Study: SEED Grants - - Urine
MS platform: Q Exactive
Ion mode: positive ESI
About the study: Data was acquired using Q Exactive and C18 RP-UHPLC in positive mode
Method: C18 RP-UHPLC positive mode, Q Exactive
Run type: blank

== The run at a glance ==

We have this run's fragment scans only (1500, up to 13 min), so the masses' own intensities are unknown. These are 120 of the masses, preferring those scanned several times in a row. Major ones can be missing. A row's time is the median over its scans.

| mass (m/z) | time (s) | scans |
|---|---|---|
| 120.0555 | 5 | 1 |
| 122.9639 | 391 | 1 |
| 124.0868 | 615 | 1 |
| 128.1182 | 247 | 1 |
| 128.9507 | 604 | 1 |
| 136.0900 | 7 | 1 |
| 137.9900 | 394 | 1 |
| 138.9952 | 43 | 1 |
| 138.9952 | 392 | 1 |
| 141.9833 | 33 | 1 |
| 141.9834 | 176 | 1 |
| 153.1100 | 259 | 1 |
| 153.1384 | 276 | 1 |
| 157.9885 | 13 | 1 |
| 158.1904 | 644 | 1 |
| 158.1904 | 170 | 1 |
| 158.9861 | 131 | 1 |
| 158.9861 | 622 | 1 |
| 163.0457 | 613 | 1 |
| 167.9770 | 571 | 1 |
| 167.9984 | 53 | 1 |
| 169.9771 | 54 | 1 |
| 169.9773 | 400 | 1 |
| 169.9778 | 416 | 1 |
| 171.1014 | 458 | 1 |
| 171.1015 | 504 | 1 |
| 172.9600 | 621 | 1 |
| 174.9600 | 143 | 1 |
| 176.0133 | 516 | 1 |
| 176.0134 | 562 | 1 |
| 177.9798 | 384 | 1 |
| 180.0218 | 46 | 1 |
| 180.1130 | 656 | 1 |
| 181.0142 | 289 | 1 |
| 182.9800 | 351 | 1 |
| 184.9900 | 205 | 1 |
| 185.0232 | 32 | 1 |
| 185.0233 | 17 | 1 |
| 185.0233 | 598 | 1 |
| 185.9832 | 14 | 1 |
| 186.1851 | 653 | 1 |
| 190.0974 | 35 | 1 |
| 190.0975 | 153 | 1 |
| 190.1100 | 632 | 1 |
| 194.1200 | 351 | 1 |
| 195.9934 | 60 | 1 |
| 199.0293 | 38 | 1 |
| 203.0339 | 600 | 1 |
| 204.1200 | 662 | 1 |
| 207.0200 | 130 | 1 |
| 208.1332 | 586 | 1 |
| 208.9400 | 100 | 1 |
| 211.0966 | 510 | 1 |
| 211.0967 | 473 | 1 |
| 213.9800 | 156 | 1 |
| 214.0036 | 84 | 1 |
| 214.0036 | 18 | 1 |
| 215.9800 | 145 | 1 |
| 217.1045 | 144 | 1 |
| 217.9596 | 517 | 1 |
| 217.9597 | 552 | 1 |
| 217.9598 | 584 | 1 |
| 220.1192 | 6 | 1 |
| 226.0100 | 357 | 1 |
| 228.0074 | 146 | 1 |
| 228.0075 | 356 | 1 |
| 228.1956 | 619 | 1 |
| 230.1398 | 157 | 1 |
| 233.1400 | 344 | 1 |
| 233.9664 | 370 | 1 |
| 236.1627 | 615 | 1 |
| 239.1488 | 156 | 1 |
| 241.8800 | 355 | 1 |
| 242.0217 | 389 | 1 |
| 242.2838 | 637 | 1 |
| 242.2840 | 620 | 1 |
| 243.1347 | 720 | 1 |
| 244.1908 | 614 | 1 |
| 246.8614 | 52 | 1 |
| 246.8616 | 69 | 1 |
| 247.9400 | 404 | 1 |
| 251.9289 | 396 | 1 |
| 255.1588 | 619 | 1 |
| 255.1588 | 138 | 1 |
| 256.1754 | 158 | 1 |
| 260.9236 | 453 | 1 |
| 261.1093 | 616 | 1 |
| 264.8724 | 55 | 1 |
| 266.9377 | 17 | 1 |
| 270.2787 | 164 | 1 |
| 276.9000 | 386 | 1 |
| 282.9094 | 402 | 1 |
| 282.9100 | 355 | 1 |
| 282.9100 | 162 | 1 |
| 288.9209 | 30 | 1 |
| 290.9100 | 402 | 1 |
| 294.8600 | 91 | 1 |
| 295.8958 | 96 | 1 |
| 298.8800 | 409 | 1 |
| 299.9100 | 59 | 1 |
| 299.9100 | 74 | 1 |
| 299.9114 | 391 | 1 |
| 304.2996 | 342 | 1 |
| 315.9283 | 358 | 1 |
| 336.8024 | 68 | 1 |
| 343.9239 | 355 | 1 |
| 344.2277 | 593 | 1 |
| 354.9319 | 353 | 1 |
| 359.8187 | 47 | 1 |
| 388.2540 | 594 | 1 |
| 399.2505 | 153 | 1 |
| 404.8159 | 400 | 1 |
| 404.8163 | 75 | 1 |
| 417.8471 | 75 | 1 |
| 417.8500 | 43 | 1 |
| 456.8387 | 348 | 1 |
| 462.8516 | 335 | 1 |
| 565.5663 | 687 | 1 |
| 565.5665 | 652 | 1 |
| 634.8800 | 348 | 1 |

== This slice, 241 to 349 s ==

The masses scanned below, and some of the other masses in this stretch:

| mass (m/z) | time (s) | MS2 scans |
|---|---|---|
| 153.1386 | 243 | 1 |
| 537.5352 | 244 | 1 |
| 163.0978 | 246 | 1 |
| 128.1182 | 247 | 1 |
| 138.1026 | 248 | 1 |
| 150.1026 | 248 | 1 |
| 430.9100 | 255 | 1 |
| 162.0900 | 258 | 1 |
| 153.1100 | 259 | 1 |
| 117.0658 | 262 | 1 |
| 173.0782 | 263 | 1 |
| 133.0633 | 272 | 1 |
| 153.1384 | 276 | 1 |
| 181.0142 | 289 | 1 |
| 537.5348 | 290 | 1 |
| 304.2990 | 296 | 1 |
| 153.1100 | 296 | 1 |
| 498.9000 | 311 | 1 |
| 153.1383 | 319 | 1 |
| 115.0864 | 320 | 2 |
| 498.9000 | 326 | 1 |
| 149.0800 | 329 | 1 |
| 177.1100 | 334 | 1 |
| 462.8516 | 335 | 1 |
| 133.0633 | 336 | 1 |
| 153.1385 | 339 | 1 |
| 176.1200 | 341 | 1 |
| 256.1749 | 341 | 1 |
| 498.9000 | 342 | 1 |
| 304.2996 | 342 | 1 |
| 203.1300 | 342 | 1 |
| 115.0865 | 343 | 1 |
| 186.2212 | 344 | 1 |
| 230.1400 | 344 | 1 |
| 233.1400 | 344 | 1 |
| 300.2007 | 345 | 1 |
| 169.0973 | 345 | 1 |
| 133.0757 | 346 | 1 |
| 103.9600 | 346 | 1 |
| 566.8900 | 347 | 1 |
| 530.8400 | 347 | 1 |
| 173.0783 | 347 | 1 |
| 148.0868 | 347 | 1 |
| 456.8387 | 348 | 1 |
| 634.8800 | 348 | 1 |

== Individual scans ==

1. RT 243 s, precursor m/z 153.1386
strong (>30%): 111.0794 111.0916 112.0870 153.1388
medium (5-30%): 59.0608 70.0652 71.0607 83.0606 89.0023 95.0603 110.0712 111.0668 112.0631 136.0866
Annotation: The ion is C9H17N2+. Another ion of the same compound would help confirm this.

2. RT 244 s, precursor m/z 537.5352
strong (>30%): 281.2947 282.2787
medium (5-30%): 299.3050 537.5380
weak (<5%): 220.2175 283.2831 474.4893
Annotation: [M+H]+ of C34H68N2O2; a weak lead is N-[2-(hexadecanoylamino)ethyl]hexadecanamide, CCCCCCCCCCCCCCCC(=O)NCCNC(=O)CCCCCCCCCCCCCCC or something close to it. Likely class: Fatty Acyls.
Fragment ions:
281.2947 C18H37N2+
282.2787 C18H36NO+
299.3050 C18H39N2O+
537.5380 C34H69N2O2+ (precursor)
Ranked candidates for C34H68N2O2 [M+H]+:
N-[2-(hexadecanoylamino)ethyl]hexadecanamide, CCCCCCCCCCCCCCCC(=O)NCCNC(=O)CCCCCCCCCCCCCCC, p=0.40
none of these, p=0.60

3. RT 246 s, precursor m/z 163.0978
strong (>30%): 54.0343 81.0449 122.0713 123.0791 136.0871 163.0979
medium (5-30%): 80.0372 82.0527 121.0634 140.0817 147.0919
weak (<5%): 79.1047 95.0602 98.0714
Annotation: The ion is C8H11N4+.
Fragment ions:
54.0343 C3H4N+
80.0372 C4H4N2+•
81.0449 C4H5N2+
95.0602 C5H7N2+
98.0714 C4H8N3+
122.0713 C6H8N3+
123.0791 C6H9N3+•
136.0871 C7H10N3+
163.0979 C8H11N4+ (precursor)

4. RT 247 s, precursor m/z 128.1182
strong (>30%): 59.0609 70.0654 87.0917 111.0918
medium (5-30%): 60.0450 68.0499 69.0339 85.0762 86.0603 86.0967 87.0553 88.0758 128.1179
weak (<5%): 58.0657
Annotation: The ion is C6H14N3+.
Fragment ions:
58.0657 C3H8N+
59.0609 C2H7N2+
68.0499 C4H6N+
70.0654 C4H8N+
85.0762 C4H9N2+
86.0967 C5H12N+
87.0917 C4H11N2+
111.0918 C6H11N2+
128.1179 C6H14N3+ (precursor)

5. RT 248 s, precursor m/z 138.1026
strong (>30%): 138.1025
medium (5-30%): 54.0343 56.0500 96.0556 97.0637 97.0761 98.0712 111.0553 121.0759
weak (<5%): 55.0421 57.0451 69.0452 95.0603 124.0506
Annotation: The ion is C7H12N3+.
Fragment ions:
54.0343 C3H4N+
56.0500 C3H6N+
57.0451 C2H5N2+
69.0452 C3H5N2+
95.0603 C5H7N2+
96.0556 C4H6N3+
97.0761 C5H9N2+
98.0712 C4H8N3+
121.0759 C7H9N2+
138.1025 C7H12N3+ (precursor)

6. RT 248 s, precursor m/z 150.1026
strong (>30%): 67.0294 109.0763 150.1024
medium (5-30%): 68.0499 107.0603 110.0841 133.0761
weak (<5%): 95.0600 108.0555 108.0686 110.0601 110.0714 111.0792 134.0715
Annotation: The ion is C8H12N3+.
Fragment ions:
67.0294 C3H3N2+
68.0499 C4H6N+
107.0603 C6H7N2+
108.0555 C5H6N3+
109.0763 C6H9N2+
110.0714 C5H8N3+
133.0761 C8H9N2+
134.0715 C7H8N3+
150.1024 C8H12N3+ (precursor)

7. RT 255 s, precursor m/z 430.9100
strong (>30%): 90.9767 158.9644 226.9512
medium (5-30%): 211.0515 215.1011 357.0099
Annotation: Reads as salt cluster ion.

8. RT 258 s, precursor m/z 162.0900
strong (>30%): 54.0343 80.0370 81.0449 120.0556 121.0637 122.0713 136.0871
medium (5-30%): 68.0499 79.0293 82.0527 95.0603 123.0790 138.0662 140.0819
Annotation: Formula: undetermined. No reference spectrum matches.

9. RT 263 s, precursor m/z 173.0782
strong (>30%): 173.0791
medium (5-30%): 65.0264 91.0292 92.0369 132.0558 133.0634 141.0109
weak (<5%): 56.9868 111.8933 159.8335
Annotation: Formula: undetermined. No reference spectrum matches.

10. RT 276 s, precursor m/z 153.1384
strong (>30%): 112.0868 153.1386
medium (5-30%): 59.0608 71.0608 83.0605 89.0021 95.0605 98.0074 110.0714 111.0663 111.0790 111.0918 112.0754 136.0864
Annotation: Tentative composition C9H17N2+.

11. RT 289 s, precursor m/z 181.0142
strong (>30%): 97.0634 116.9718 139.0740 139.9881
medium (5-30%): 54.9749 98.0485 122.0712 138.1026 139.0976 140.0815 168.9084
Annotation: Probably not a sample metabolite as such: nickel adduct ion, NiC6H9N3+.

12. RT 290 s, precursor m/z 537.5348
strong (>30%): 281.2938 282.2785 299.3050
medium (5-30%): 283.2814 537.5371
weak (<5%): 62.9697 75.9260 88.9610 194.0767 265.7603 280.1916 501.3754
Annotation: Tentative composition C34H69N2O2+. This spectrum alone may not be enough to confirm it.
Fragment ions:
282.2785 C18H36NO+
299.3050 C18H39N2O+
537.5371 C34H69N2O2+ (precursor)
Ranked candidates for C34H68N2O2 [M+H]+:
N-[2-(hexadecanoylamino)ethyl]hexadecanamide, CCCCCCCCCCCCCCCC(=O)NCCNC(=O)CCCCCCCCCCCCCCC, p=0.42
none of these, p=0.58

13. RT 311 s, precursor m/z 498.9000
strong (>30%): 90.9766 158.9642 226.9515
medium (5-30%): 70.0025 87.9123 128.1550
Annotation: Reads as salt cluster ion.

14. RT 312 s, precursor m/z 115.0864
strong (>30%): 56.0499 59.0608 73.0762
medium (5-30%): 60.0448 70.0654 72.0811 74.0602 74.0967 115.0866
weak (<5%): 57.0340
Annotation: C5H11N2O+; most likely C5H10N2O as [M+H]+. No structure assigned.
Fragment ions:
56.0499 C3H6N+
59.0608 C2H7N2+
60.0448 C2H6NO+
70.0654 C4H8N+
72.0811 C4H10N+
73.0762 C3H9N2+
74.0602 C3H8NO+
115.0866 C5H11N2O+ (precursor)
Ranked candidates for C5H10N2O [M+H]+:
N-(1-aminopropylidene)acetamide, CCC(N)=NC(C)=O, p=0.06
N-ethanimidoyl-N-methylacetamide, CC(=N)N(C)C(C)=O, p=0.05
none of these, p=0.89

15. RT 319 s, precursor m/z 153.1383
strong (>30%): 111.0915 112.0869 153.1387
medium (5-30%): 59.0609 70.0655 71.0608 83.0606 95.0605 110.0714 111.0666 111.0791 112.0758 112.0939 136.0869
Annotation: Tentative composition C9H17N2+.

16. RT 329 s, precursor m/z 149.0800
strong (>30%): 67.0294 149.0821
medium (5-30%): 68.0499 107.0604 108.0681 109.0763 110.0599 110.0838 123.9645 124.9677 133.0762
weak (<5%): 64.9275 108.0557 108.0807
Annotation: Formula: undetermined. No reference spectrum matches.

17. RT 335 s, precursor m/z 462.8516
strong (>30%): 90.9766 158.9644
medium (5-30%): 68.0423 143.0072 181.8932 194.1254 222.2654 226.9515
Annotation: Probably not a sample metabolite as such: salt cluster ion, C4H8O10Cl2Na6K+.

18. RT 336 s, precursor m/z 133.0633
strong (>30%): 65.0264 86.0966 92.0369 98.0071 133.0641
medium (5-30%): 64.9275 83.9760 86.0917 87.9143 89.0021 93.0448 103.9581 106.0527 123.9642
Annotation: Neutral losses: HCN to 106.0527. Formula: undetermined. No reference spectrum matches.

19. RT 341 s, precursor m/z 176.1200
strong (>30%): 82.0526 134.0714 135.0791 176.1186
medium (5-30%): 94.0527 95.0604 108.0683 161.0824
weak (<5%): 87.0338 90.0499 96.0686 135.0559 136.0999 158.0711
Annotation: C10H14N3+; most likely C10H13N3 as [M+H]+. No structure assigned.
Fragment ions:
94.0527 C5H6N2+•
95.0604 C5H7N2+
134.0714 C7H8N3+
135.0791 C7H9N3+•
176.1186 C10H14N3+ (precursor)

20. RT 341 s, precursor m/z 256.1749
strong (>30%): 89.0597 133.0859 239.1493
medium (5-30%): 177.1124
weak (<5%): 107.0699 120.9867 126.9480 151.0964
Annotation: [M+NH4]+ of C10H22O6; best candidate, uncertain: pentaethylene glycol, OCCOCCOCCOCCOCCO.
Fragment ions:
89.0597 C4H9O2+
107.0699 C4H11O3+
133.0859 C6H13O3+
151.0964 C6H15O4+
177.1124 C8H17O4+
239.1493 C10H23O6+
Ranked candidates for C10H22O6 [M+NH4]+:
pentaethylene glycol, OCCOCCOCCOCCOCCO, p=0.68
none of these, p=0.32

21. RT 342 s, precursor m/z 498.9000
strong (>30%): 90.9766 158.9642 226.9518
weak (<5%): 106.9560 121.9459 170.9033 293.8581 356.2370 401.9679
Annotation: Reads as salt cluster ion.

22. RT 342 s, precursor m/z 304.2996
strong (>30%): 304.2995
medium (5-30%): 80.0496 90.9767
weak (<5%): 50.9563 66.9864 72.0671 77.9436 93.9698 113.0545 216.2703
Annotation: The ion is C21H38N+.

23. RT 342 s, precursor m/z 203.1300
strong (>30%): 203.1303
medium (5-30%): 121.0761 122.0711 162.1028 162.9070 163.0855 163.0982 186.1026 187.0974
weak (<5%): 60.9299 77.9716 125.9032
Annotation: Tentative composition C11H15N4+. A better scan would help confirm this.
Fragment ions:
121.0761 C7H9N2+
122.0711 C6H8N3+
162.1028 C9H12N3+
163.0982 C8H11N4+
186.1026 C11H12N3+
187.0974 C10H11N4+
203.1303 C11H15N4+ (precursor)

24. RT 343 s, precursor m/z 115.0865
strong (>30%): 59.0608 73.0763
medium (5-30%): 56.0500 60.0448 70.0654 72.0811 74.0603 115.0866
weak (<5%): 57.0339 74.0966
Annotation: C5H11N2O+; most likely C5H10N2O as [M+H]+. No structure assigned.
Fragment ions:
56.0500 C3H6N+
57.0339 C3H5O+
59.0608 C2H7N2+
60.0448 C2H6NO+
70.0654 C4H8N+
72.0811 C4H10N+
73.0763 C3H9N2+
74.0603 C3H8NO+
115.0866 C5H11N2O+ (precursor)
Ranked candidates for C5H10N2O [M+H]+:
N-(1-aminopropylidene)acetamide, CCC(N)=NC(C)=O, p=0.06
N-ethanimidoyl-N-methylacetamide, CC(=N)N(C)C(C)=O, p=0.05
none of these, p=0.89

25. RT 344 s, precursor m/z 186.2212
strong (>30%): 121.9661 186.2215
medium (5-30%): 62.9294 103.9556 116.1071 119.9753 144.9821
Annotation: Tentative composition C12H28N+. Much of the strong signal is not assigned to this ion.

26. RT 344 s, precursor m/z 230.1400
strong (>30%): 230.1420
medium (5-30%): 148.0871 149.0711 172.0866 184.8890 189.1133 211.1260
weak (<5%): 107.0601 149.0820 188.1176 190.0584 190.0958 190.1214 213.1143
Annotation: Neutral losses: NH3 to 213.1143. Formula: undetermined. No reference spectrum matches.

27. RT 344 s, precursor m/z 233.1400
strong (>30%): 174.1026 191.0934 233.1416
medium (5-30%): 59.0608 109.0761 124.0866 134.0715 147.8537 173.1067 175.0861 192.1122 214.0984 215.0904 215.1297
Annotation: Neutral losses: H2O to 215.1297, C3H6 to 191.0934. Candidate ion formulas, none certain: C12H17N4O+, score 0.88. The first would be C12H16N4O as [M+H]+. Assuming C12H17N4O+: fragment formulas: 215.1297 C12H15N4+, 191.0934 C9H11N4O+, 175.0861 C10H11N2O+, 174.1026 C10H12N3+, 173.1067 C11H13N2+, 134.0715 C7H8N3+, 124.0866 C6H10N3+, 109.0761 C6H9N2+, 59.0608 C2H7N2+. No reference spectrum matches.

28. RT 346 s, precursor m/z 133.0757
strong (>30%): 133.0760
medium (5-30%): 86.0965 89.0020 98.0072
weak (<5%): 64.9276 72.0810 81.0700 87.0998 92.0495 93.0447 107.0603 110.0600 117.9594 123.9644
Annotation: Tentative composition C8H9N2+. Another ion of the same compound would help confirm this.

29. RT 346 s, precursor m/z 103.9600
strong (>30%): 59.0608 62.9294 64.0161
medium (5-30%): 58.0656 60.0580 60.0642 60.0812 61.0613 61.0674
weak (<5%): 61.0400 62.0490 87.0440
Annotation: Formula: undetermined. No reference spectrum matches.

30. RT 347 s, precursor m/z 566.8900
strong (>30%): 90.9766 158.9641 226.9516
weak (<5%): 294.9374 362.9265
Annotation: Reads as salt cluster ion.

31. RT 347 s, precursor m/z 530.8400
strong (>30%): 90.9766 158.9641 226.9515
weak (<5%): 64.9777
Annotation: Probably not a sample metabolite as such: salt cluster ion, C5H9O12Cl2Na7K+.

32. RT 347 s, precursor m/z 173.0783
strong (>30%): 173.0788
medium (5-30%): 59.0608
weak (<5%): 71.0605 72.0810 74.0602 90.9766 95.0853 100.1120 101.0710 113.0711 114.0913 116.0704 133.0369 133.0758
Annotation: Tentative composition C6H14NaO4+. This spectrum alone may not be enough to confirm it.

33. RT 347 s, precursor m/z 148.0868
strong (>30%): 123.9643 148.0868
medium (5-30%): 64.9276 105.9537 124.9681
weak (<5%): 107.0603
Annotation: Tentative composition C8H10N3+. Possibly formed in the source.

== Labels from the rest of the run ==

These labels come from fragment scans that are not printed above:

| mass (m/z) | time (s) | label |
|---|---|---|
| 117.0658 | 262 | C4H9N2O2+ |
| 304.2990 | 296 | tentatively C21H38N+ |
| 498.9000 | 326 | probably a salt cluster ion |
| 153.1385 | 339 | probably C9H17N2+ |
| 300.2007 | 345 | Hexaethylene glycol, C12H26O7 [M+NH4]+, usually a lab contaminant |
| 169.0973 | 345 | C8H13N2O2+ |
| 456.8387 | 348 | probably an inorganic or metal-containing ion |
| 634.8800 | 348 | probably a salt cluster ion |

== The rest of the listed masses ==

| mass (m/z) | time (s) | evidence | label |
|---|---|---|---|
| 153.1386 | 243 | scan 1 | probably C9H17N2+ |
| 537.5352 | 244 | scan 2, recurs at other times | tentatively N-[2-(hexadecanoylamino)ethyl]hexadecanamide or an isomer, C34H68N2O2 [M+H]+, usually a lab contaminant (perhaps background, or a peak's tail) |
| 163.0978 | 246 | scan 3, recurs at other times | C8H11N4+ (perhaps background, or a peak's tail) |
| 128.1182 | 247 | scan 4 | C6H14N3+ |
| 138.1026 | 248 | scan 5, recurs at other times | C7H12N3+ (perhaps background, or a peak's tail) |
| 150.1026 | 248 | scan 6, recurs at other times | C8H12N3+ (perhaps background, or a peak's tail) |
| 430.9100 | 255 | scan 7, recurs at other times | probably a salt cluster ion (perhaps background, or a peak's tail) |
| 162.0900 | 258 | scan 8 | no label |
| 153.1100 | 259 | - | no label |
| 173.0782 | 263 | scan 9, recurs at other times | no label (perhaps background, or a peak's tail) |
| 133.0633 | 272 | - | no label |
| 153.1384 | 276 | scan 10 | tentatively C9H17N2+ |
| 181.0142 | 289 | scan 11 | probably a nickel adduct ion |
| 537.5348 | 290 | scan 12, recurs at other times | tentatively C34H69N2O2+ (perhaps background, or a peak's tail) |
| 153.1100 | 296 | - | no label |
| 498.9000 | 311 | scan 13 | probably a salt cluster ion |
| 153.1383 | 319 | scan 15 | tentatively C9H17N2+ |
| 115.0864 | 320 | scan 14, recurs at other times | probably C5H10N2O [M+H]+ (perhaps background, or a peak's tail) |
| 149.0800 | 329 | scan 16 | no label |
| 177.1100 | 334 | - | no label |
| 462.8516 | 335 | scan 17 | probably a salt cluster ion |
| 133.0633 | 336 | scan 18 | no label |
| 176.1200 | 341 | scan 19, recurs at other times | probably C10H13N3 [M+H]+ (perhaps background, or a peak's tail) |
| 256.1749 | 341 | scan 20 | tentatively pentaethylene glycol, C10H22O6 [M+NH4]+, usually a lab contaminant |
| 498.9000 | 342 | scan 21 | probably a salt cluster ion |
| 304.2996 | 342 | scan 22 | probably C21H38N+ |
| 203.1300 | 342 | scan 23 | tentatively C11H15N4+ |
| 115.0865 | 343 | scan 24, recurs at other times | probably C5H10N2O [M+H]+ (perhaps background, or a peak's tail) |
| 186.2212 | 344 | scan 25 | tentatively C12H28N+ (the spectrum may be mixed) |
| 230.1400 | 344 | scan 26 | no label |
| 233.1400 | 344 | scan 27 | no label |
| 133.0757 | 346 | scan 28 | tentatively C8H9N2+ |
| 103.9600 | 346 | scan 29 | no label |
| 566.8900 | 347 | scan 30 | probably a salt cluster ion |
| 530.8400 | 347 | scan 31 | probably a salt cluster ion |
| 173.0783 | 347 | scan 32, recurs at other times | tentatively C6H14NaO4+ (perhaps background, or a peak's tail) |
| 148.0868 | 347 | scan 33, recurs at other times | tentatively C8H10N3+ (perhaps background, or a peak's tail) |